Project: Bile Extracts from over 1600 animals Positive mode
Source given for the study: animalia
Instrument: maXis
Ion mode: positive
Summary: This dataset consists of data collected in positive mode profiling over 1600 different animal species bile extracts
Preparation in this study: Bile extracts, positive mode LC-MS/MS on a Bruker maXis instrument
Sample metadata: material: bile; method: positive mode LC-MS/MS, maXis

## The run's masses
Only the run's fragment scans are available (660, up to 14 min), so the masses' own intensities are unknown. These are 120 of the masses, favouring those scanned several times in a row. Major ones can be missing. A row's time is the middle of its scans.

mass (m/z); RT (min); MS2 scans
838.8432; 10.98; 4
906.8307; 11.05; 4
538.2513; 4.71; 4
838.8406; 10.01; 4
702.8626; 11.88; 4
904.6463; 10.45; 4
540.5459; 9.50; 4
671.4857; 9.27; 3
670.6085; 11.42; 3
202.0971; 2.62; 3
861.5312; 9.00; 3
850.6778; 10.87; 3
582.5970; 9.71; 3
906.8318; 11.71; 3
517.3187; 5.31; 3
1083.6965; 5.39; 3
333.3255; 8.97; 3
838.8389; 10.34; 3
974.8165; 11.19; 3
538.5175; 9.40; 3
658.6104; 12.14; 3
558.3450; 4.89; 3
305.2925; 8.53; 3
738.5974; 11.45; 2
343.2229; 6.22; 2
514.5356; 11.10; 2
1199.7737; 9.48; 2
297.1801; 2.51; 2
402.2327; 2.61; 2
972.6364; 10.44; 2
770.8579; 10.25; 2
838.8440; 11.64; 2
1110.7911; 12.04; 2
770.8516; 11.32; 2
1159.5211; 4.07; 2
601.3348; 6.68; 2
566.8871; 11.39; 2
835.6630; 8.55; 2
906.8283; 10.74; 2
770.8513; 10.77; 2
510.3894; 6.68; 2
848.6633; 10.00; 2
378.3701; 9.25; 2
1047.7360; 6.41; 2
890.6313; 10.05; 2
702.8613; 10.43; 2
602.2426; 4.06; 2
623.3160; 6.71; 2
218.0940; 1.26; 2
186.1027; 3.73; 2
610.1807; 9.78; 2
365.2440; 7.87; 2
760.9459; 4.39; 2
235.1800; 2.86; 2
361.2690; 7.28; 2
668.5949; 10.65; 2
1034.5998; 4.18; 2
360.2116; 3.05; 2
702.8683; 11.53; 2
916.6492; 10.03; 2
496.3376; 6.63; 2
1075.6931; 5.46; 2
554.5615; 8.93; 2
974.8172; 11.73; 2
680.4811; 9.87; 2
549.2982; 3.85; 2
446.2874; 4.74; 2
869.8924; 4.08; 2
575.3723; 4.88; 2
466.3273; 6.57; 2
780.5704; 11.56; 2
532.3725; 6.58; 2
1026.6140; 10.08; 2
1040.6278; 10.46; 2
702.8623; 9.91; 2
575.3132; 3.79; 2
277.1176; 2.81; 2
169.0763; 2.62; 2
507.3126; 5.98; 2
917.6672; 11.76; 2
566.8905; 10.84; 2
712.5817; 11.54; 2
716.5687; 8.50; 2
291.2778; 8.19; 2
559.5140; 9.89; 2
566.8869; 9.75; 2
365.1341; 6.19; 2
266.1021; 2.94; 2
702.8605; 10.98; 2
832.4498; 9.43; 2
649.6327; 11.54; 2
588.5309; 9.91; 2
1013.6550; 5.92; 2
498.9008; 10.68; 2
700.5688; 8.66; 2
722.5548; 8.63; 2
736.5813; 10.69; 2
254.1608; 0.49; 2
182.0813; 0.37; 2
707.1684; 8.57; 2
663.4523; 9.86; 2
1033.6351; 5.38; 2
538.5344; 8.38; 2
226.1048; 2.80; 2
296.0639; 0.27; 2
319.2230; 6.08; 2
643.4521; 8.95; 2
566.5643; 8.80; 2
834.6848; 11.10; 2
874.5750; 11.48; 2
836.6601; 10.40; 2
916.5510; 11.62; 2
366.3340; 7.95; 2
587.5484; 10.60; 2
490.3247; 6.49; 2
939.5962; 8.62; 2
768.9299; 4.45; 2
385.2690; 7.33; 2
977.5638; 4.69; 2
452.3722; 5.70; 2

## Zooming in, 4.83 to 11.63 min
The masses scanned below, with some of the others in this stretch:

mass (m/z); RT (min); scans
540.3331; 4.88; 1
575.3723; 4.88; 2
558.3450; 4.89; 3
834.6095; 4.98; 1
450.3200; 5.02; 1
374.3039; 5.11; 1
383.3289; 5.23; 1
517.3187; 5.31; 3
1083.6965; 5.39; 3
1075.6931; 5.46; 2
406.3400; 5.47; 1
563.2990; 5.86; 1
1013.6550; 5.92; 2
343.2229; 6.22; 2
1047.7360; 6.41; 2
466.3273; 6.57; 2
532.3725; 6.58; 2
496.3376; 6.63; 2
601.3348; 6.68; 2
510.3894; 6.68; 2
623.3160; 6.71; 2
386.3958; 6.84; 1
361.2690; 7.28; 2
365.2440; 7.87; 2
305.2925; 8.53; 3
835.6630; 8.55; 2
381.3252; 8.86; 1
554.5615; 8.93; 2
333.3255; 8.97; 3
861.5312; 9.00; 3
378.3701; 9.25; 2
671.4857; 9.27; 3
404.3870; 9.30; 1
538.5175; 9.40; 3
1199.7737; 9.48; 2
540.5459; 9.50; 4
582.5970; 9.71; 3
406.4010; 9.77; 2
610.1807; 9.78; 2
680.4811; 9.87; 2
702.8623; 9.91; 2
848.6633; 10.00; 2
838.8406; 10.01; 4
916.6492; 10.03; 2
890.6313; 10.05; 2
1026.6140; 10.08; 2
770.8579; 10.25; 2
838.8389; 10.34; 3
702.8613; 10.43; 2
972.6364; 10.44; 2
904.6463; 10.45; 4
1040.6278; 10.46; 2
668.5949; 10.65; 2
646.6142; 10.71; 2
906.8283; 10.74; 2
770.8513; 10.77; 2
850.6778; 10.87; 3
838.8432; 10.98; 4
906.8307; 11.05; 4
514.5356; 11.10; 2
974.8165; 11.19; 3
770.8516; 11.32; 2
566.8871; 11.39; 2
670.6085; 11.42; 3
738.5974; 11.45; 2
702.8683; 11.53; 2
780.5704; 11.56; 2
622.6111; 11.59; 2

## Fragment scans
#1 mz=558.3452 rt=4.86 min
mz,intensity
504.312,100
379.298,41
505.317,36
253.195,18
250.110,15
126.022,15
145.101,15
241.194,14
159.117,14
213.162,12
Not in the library, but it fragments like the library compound (CC(CCC(=O)NCCS(=O)(=O)O)C1C(O)CC2C3C(O)CC4CC(O)CCC4(C)C3CCC21C) offset by +42.0470 = +C3H6. Likely C29H51NO7S, observed as [M+H]+. The scaffold is a hypothesis.
Peak formulas, by exact mass:
  504.312 = C29H46NO4S+ (loss of 3 H2O)
  379.298 = C27H39O+
  253.195 = C19H25+
  241.194 = C18H25+
  213.162 = C16H21+
  159.117 = C12H15+
  145.101 = C11H13+
  126.022 = C2H8NO3S+

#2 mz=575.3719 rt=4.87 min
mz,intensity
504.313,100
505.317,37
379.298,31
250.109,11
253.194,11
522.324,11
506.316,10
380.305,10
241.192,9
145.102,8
Elutes with scan 1, and the two masses fit one molecule, C29H51NO7S, as [M+H]+ there and [M+NH4]+ here. So this ion is probably C29H55N2O7S+.
Peak formulas, by exact mass:
  522.324 = C29H48NO5S+ (loss of 2 H2O + NH3)
  504.313 = C29H46NO4S+
  253.194 = C19H25+
  241.192 = C13H25N2O2+
  145.102 = C11H13+
Candidates for C29H51NO7S [M+NH4]+, with the chance of each:
  CC(CCCC(C)C1CCC2C3C(O)CC4CC(O)CCC4(C)C3CC(O)C12C)C(=O)NCCS(=O)(=O)O 47%
  none of these 53%

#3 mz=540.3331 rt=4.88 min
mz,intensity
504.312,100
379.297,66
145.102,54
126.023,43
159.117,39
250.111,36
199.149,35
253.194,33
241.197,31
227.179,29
Comes out with scan 1, and the two masses fit one molecule, C29H51NO7S, as [M+H]+ there and [M+H-H2O]+ here. The ion is then C29H50NO6S+.
Peak formulas, by exact mass:
  504.312 = C29H46NO4S+ (loss of 2 H2O)
  379.297 = C27H39O+
  253.194 = C19H25+
  250.111 = C10H20NO4S+
  227.179 = C17H23+
  199.149 = C15H19+
  159.117 = C12H15+
  145.102 = C11H13+
  126.023 = C2H8NO3S+

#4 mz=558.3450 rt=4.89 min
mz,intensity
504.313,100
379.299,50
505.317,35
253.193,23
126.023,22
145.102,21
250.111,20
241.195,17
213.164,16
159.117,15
Level 3: related to the [M+H]+ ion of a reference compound, CC(CCC(O)C(C)C(=O)NCCS(=O)(=O)O)C1CCC2C3C(O)CC4CC(O)CCC4(C)C3CC(O)C12C, with -O (-15.9949 Da). That gives C29H51NO7S ([M+H]+). Treat the relationship as a lead only.
Peak formulas, by exact mass:
  504.313 = C29H46NO4S+ (loss of 3 H2O)
  379.299 = C27H39O+
  253.193 = C19H25+
  250.111 = C10H20NO4S+
  241.195 = C18H25+
  213.164 = C16H21+
  159.117 = C12H15+
  145.102 = C11H13+
  126.023 = C2H8NO3S+

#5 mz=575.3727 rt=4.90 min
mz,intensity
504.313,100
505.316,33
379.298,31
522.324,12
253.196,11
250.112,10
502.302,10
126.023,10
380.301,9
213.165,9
Appears at about the same time as scan 1, and together they fit one molecule, C29H51NO7S, as [M+H]+ there and [M+NH4]+ here. So this ion is probably C29H55N2O7S+.
Peak formulas, by exact mass:
  522.324 = C29H48NO5S+ (loss of 2 H2O + NH3)
  504.313 = C29H46NO4S+
  253.196 = C19H25+
  250.112 = C10H20NO4S+
  213.165 = C16H21+
  126.023 = C2H8NO3S+
Candidates for C29H51NO7S [M+NH4]+, with the chance of each:
  CC(CCCC(C)C1CCC2C3C(O)CC4CC(O)CCC4(C)C3CC(O)C12C)C(=O)NCCS(=O)(=O)O 47%
  none of these 53%

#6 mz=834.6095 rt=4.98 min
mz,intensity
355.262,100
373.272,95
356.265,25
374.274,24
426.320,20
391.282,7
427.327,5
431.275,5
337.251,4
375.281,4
Ion formula C48H84NO10+; adduct and structure open. (p = 0.97). Likely class: Steroids and steroid derivatives.
Peak formulas, by exact mass:
  391.282 = C24H39O4+
  373.272 = C24H37O3+
  355.262 = C24H35O2+
  337.251 = C24H33O+

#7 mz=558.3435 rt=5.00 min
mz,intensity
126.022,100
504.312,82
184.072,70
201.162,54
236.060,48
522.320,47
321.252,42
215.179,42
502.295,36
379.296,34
Formula only (level 4): ion C29H52NO7S+; adduct uncertain.
Peak formulas, by exact mass:
  522.320 = C29H48NO5S+ (loss of 2 H2O)
  504.312 = C29H46NO4S+ (loss of 3 H2O)
  379.296 = C27H39O+
  236.060 = C8H14NO5S+
  215.179 = C16H23+
  201.162 = C15H21+
  126.022 = C2H8NO3S+

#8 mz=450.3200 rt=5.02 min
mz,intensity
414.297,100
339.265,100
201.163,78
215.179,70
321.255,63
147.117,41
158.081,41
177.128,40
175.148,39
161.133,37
Glycoursodeoxycholic acid, C26H43NO5, [M+H]+, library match (level 2). SMILES CC(CCC(=O)NCC(=O)O)C1CCC2C3C(O)CC4CC(O)CCC4(C)C3CCC12C The isomer glycodeoxycholic acid (CC(CCC(=O)NCC(=O)O)C1CCC2C3CCC4CC(O)CCC4(C)C3CC(O)C12C) fits about as well. Class: Lipids and lipid-like molecules > Steroids and steroid derivatives.
Peak formulas, by exact mass:
  414.297 = C26H40NO3+ (loss of 2 H2O)
  339.265 = C24H35O+
  321.255 = C24H33+
  215.179 = C16H23+
  201.163 = C15H21+
  177.128 = C12H17O+
  175.148 = C13H19+
  161.133 = C12H17+
  158.081 = C7H12NO3+
  147.117 = C11H15+

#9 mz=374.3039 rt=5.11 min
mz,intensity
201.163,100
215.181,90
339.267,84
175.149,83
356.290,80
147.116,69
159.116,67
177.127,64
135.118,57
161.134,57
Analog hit: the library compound | CC(CCC(=O)O)C1CCC2C3CCC4C(O)C(O)CCC4(C)C3CCC12C | [M+H-H2O]+ | delta -0.9840 | +HN -O. That gives C24H40NO2+. The link is tentative.
Peak formulas, by exact mass:
  339.267 = C24H35O+ (loss of H2O + NH3)
  215.181 = C16H23+ (loss of C8H17NO2)
  201.163 = C15H21+ (loss of C9H19NO2)
  177.127 = C12H17O+ (loss of C12H23NO)
  175.149 = C13H19+ (loss of C11H21NO2)
  161.134 = C12H17+
  159.116 = C12H15+
  147.116 = C11H15+
  135.118 = C10H15+

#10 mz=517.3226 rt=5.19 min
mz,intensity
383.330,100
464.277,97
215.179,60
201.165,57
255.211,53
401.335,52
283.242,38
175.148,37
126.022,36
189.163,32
Likely formula C27H48O7S ([M+H]+, ion C27H49O7S+). (p = 0.94). Likely class: Steroids and steroid derivatives.
Peak formulas, by exact mass:
  383.330 = C24H47OS+ (loss of C3H2O6)
  283.242 = C21H31+
  255.211 = C19H27+
  215.179 = C16H23+
  201.165 = C15H21+
  189.163 = C14H21+
  175.148 = C13H19+

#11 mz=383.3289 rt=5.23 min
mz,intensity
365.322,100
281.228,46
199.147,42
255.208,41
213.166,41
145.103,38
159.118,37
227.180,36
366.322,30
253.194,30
Ion formula C27H43O+; adduct and structure open. (p = 1.00). Likely class: Steroids and steroid derivatives. Possibly formed in the source.
Peak formulas, by exact mass:
  365.322 = C27H41+ (loss of H2O)
  281.228 = C21H29+ (loss of C6H14O)
  253.194 = C19H25+ (loss of C8H18O)
  227.180 = C17H23+ (loss of C10H20O)
  199.147 = C15H19+ (loss of C12H24O)
  159.118 = C12H15+

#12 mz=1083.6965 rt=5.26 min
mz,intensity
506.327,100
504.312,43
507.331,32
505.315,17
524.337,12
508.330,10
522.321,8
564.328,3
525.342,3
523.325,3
Ion formula C58H103N2O12S2+; adduct and structure open. (p = 0.94) Likely class: Steroids and steroid derivatives.

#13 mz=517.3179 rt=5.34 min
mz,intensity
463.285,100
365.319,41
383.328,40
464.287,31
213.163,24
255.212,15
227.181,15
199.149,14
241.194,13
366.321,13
Level 3: related to the [M+H]+ ion of 5beta-Cholestane-3alpha,7alpha,12alpha,26-tetrol, CC(CO)CCCC(C)C1CCC2C3C(O)CC4CC(O)CCC4(C)C3CC(O)C12C, with +O3S (+79.9568 Da). Likely C27H48O7S, observed as [M+H]+. The scaffold is a hypothesis.
Peak formulas, by exact mass:
  463.285 = C27H43O4S+ (loss of 3 H2O)
  241.194 = C18H25+
  213.163 = C16H21+
  199.149 = C15H19+

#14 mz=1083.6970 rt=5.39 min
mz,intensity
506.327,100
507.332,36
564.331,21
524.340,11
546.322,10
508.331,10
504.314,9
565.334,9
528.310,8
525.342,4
Ion formula C58H103N2O12S2+; adduct and structure open. (p = 0.94) Likely class: Steroids and steroid derivatives.

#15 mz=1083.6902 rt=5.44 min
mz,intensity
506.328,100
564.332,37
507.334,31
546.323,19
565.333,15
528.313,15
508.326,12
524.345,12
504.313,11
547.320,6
Ion formula C58H103N2O12S2+; adduct and structure open. (p = 0.94) Likely class: Steroids and steroid derivatives.

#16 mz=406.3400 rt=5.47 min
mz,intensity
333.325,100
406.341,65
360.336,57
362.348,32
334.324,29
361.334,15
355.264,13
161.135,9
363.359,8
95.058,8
Likely formula C24H43N3O2 ([M+H]+, ion C24H44N3O2+). (p = 0.94). Likely class: Carboxylic acids and derivatives.
Peak formulas, by exact mass:
  406.341 = C24H44N3O2+ precursor
  360.336 = C23H42N3+ (loss of CH2O2)
  334.324 = C21H40N3+ (loss of C3H4O2)
  333.325 = C22H41N2+ (loss of C2H3NO2)

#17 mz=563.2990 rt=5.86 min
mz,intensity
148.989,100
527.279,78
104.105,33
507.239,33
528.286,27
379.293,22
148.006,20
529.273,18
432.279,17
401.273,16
Ion formula C29H48NaO7S+; adduct and structure open. This ion alone may not settle the call. (p = 0.90).
Peak formulas, by exact mass:
  507.239 = C25H40NaO7S+ (loss of C4H8)
  379.293 = C25H40NaO+ (loss of C4H8O6S)

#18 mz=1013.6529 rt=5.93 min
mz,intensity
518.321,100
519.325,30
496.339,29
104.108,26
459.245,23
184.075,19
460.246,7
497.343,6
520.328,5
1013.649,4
Ion formula C48H100N2NaO14P2+; adduct and structure open. (p = 0.99). Likely class: Glycerophospholipids.
Peak formulas, by exact mass:
  1013.649 = C48H100N2NaO14P2+ precursor
  104.108 = C5H14NO+

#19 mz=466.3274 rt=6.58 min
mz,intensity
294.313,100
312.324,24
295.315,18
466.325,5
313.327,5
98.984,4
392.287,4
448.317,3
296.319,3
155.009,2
Likely formula C23H48NO6P ([M+H]+, ion C23H49NO6P+). (p = 0.98). Likely class: Glycerophospholipids.
Peak formulas, by exact mass:
  466.325 = C23H49NO6P+ precursor
  312.324 = C20H42NO+ (loss of C3H7O5P)
  294.313 = C20H40N+ (loss of C3H9O6P)
Candidates for C23H48NO6P [M+H]+, with the chance of each:
  CCCCCCCCC=CCCCCCCCCNCCOP(=O)(O)OCC(O)CO (in silico) 9%
  none of these 91%

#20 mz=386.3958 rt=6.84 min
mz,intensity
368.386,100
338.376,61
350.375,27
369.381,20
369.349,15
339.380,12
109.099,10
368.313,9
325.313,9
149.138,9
Best ion formula, uncertain: C24H52NO2+. (p = 0.52).
Peak formulas, by exact mass:
  368.386 = C24H50NO+ (loss of H2O)
  350.375 = C24H48N+ (loss of 2 H2O)
  338.376 = C23H48N+ (loss of CH4O2)

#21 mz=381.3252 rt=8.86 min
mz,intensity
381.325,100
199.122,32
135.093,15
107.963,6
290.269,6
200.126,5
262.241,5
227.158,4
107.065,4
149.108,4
Candidate ion formulas, none certain: C26H41N2+, score 0.35.

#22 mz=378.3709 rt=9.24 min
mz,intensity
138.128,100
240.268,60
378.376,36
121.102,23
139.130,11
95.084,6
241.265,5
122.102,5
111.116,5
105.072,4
Ion formula C25H48NO+; adduct and structure open. (p = 0.95).
Peak formulas, by exact mass:
  378.376 = C25H48NO+ precursor
  240.268 = C16H34N+ (loss of C9H14O)
  138.128 = C9H16N+
  121.102 = C9H13+
  111.116 = C8H15+

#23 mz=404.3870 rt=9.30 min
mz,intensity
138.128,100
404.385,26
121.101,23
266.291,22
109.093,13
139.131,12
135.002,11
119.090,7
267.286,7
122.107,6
Best ion formula, uncertain: C27H50NO+. (p = 0.83).
Peak formulas, by exact mass:
  404.385 = C27H50NO+ precursor
  138.128 = C9H16N+
  121.101 = C9H13+

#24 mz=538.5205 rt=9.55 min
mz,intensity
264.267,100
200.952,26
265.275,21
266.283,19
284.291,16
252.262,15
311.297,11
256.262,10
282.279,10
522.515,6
The fragments point to ceramide: Cer 18:1;O2/16:0, C34H67NO3, [M+H]+.
Peak formulas, by exact mass:
  311.297 = C20H39O2+
  282.279 = C18H36NO+
  266.283 = C18H36N+
  264.267 = C18H34N+
  256.262 = C16H34NO+

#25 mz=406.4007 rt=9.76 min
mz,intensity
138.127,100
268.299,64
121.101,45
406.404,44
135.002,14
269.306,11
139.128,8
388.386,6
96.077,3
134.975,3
Candidate ion formulas, none certain: C27H52NO+, score 0.79. The first would be C27H51NO as [M+H]+. If C27H52NO+: peaks explained: 268.299 C18H38N+, 138.127 C9H16N+, 121.101 C9H13+.

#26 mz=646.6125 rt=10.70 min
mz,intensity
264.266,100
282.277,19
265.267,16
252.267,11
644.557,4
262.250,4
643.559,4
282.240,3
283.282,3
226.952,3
Cer 18:1;O2/24:2, C42H79NO3, [M+H]+; ceramide by its class-specific fragments.
Peak formulas, by exact mass:
  282.277 = C18H36NO+
  264.266 = C18H34N+
  252.267 = C17H34N+

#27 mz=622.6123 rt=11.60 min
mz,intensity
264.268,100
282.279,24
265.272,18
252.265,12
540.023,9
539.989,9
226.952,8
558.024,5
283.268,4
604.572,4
Level 3: Cer 18:1;O2/22:0 | C40H79NO3 | [M+H]+.
Peak formulas, by exact mass:
  282.279 = C18H36NO+
  264.268 = C18H34N+

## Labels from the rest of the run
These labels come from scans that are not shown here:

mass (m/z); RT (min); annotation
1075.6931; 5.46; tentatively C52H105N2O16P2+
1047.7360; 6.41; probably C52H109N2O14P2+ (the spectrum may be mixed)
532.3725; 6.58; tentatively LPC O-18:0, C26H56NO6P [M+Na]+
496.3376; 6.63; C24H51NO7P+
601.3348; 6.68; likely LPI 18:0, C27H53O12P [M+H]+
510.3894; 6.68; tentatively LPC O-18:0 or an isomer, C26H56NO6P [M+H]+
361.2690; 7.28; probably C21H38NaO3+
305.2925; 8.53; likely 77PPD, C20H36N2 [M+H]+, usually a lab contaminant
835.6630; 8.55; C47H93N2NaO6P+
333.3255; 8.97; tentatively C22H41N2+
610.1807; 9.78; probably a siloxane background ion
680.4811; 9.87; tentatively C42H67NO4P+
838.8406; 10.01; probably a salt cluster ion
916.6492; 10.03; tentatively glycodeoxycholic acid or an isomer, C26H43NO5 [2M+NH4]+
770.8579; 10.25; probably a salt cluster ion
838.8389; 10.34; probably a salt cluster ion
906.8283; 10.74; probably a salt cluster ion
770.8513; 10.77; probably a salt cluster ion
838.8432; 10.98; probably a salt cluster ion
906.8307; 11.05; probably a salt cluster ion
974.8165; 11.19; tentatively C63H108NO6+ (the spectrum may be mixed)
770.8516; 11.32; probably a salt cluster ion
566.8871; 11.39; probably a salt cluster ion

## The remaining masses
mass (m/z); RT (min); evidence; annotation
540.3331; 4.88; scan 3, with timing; probably [M+H-H2O]+ of the molecule that gives 558.3450 (C29H51NO7S)
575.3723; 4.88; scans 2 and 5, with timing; probably [M+NH4]+ of the molecule that gives 558.3450 (C29H51NO7S)
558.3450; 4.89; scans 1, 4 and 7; probably C29H51NO7S [M+H]+
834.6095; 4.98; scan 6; C48H84NO10+
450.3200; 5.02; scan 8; putatively Glycoursodeoxycholic acid or an isomer, C26H43NO5 [M+H]+
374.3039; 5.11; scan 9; C24H40NO2+
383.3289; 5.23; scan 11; C27H43O+
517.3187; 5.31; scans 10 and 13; probably C27H48O7S [M+H]+
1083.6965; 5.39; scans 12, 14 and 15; C58H103N2O12S2+
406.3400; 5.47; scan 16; probably C24H43N3O2 [M+H]+
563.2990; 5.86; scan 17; probably C29H48NaO7S+
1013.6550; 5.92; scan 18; C48H100N2NaO14P2+
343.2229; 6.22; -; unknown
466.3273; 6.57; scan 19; probably C23H48NO6P [M+H]+
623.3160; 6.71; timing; probably [M+Na]+ of the molecule that gives 601.3348 (likely LPI 18:0)
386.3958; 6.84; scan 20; tentatively C24H52NO2+
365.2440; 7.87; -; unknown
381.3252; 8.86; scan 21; unknown
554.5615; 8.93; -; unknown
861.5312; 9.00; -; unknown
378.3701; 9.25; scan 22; C25H48NO+
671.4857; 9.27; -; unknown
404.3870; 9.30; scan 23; tentatively C27H50NO+
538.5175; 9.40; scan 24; Cer 18:1;O2/16:0, C34H67NO3 [M+H]+
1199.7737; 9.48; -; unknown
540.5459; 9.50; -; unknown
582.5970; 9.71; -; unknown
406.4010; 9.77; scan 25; unknown
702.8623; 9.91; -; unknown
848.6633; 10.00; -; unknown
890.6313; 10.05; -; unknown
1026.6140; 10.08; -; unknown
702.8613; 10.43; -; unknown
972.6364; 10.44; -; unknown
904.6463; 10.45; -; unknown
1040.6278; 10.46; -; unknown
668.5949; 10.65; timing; probably [M+Na]+ of the molecule that gives 646.6142 (Cer 18:1;O2/24:2)
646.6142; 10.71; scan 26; Cer 18:1;O2/24:2, C42H79NO3 [M+H]+
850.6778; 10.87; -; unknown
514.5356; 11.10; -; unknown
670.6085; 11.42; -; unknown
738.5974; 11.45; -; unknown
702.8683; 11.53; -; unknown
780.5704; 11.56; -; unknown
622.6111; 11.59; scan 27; Cer 18:1;O2/22:0, C40H79NO3 [M+H]+

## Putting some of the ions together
- At 4.89 min, 3 masses probably come from one molecule, C29H51NO7S: 558.3450 [M+H]+, 575.3723 [M+NH4]+ and 540.3331 [M+H-H2O]+.
- At 6.68 min, 2 masses probably come from one molecule, likely LPI 18:0 (C27H53O12P): 601.3348 [M+H]+ and 623.3160 [M+Na]+.
- At 10.71 min, 2 masses probably come from one molecule, Cer 18:1;O2/24:2 (C42H79NO3): 646.6142 [M+H]+ and 668.5949 [M+Na]+.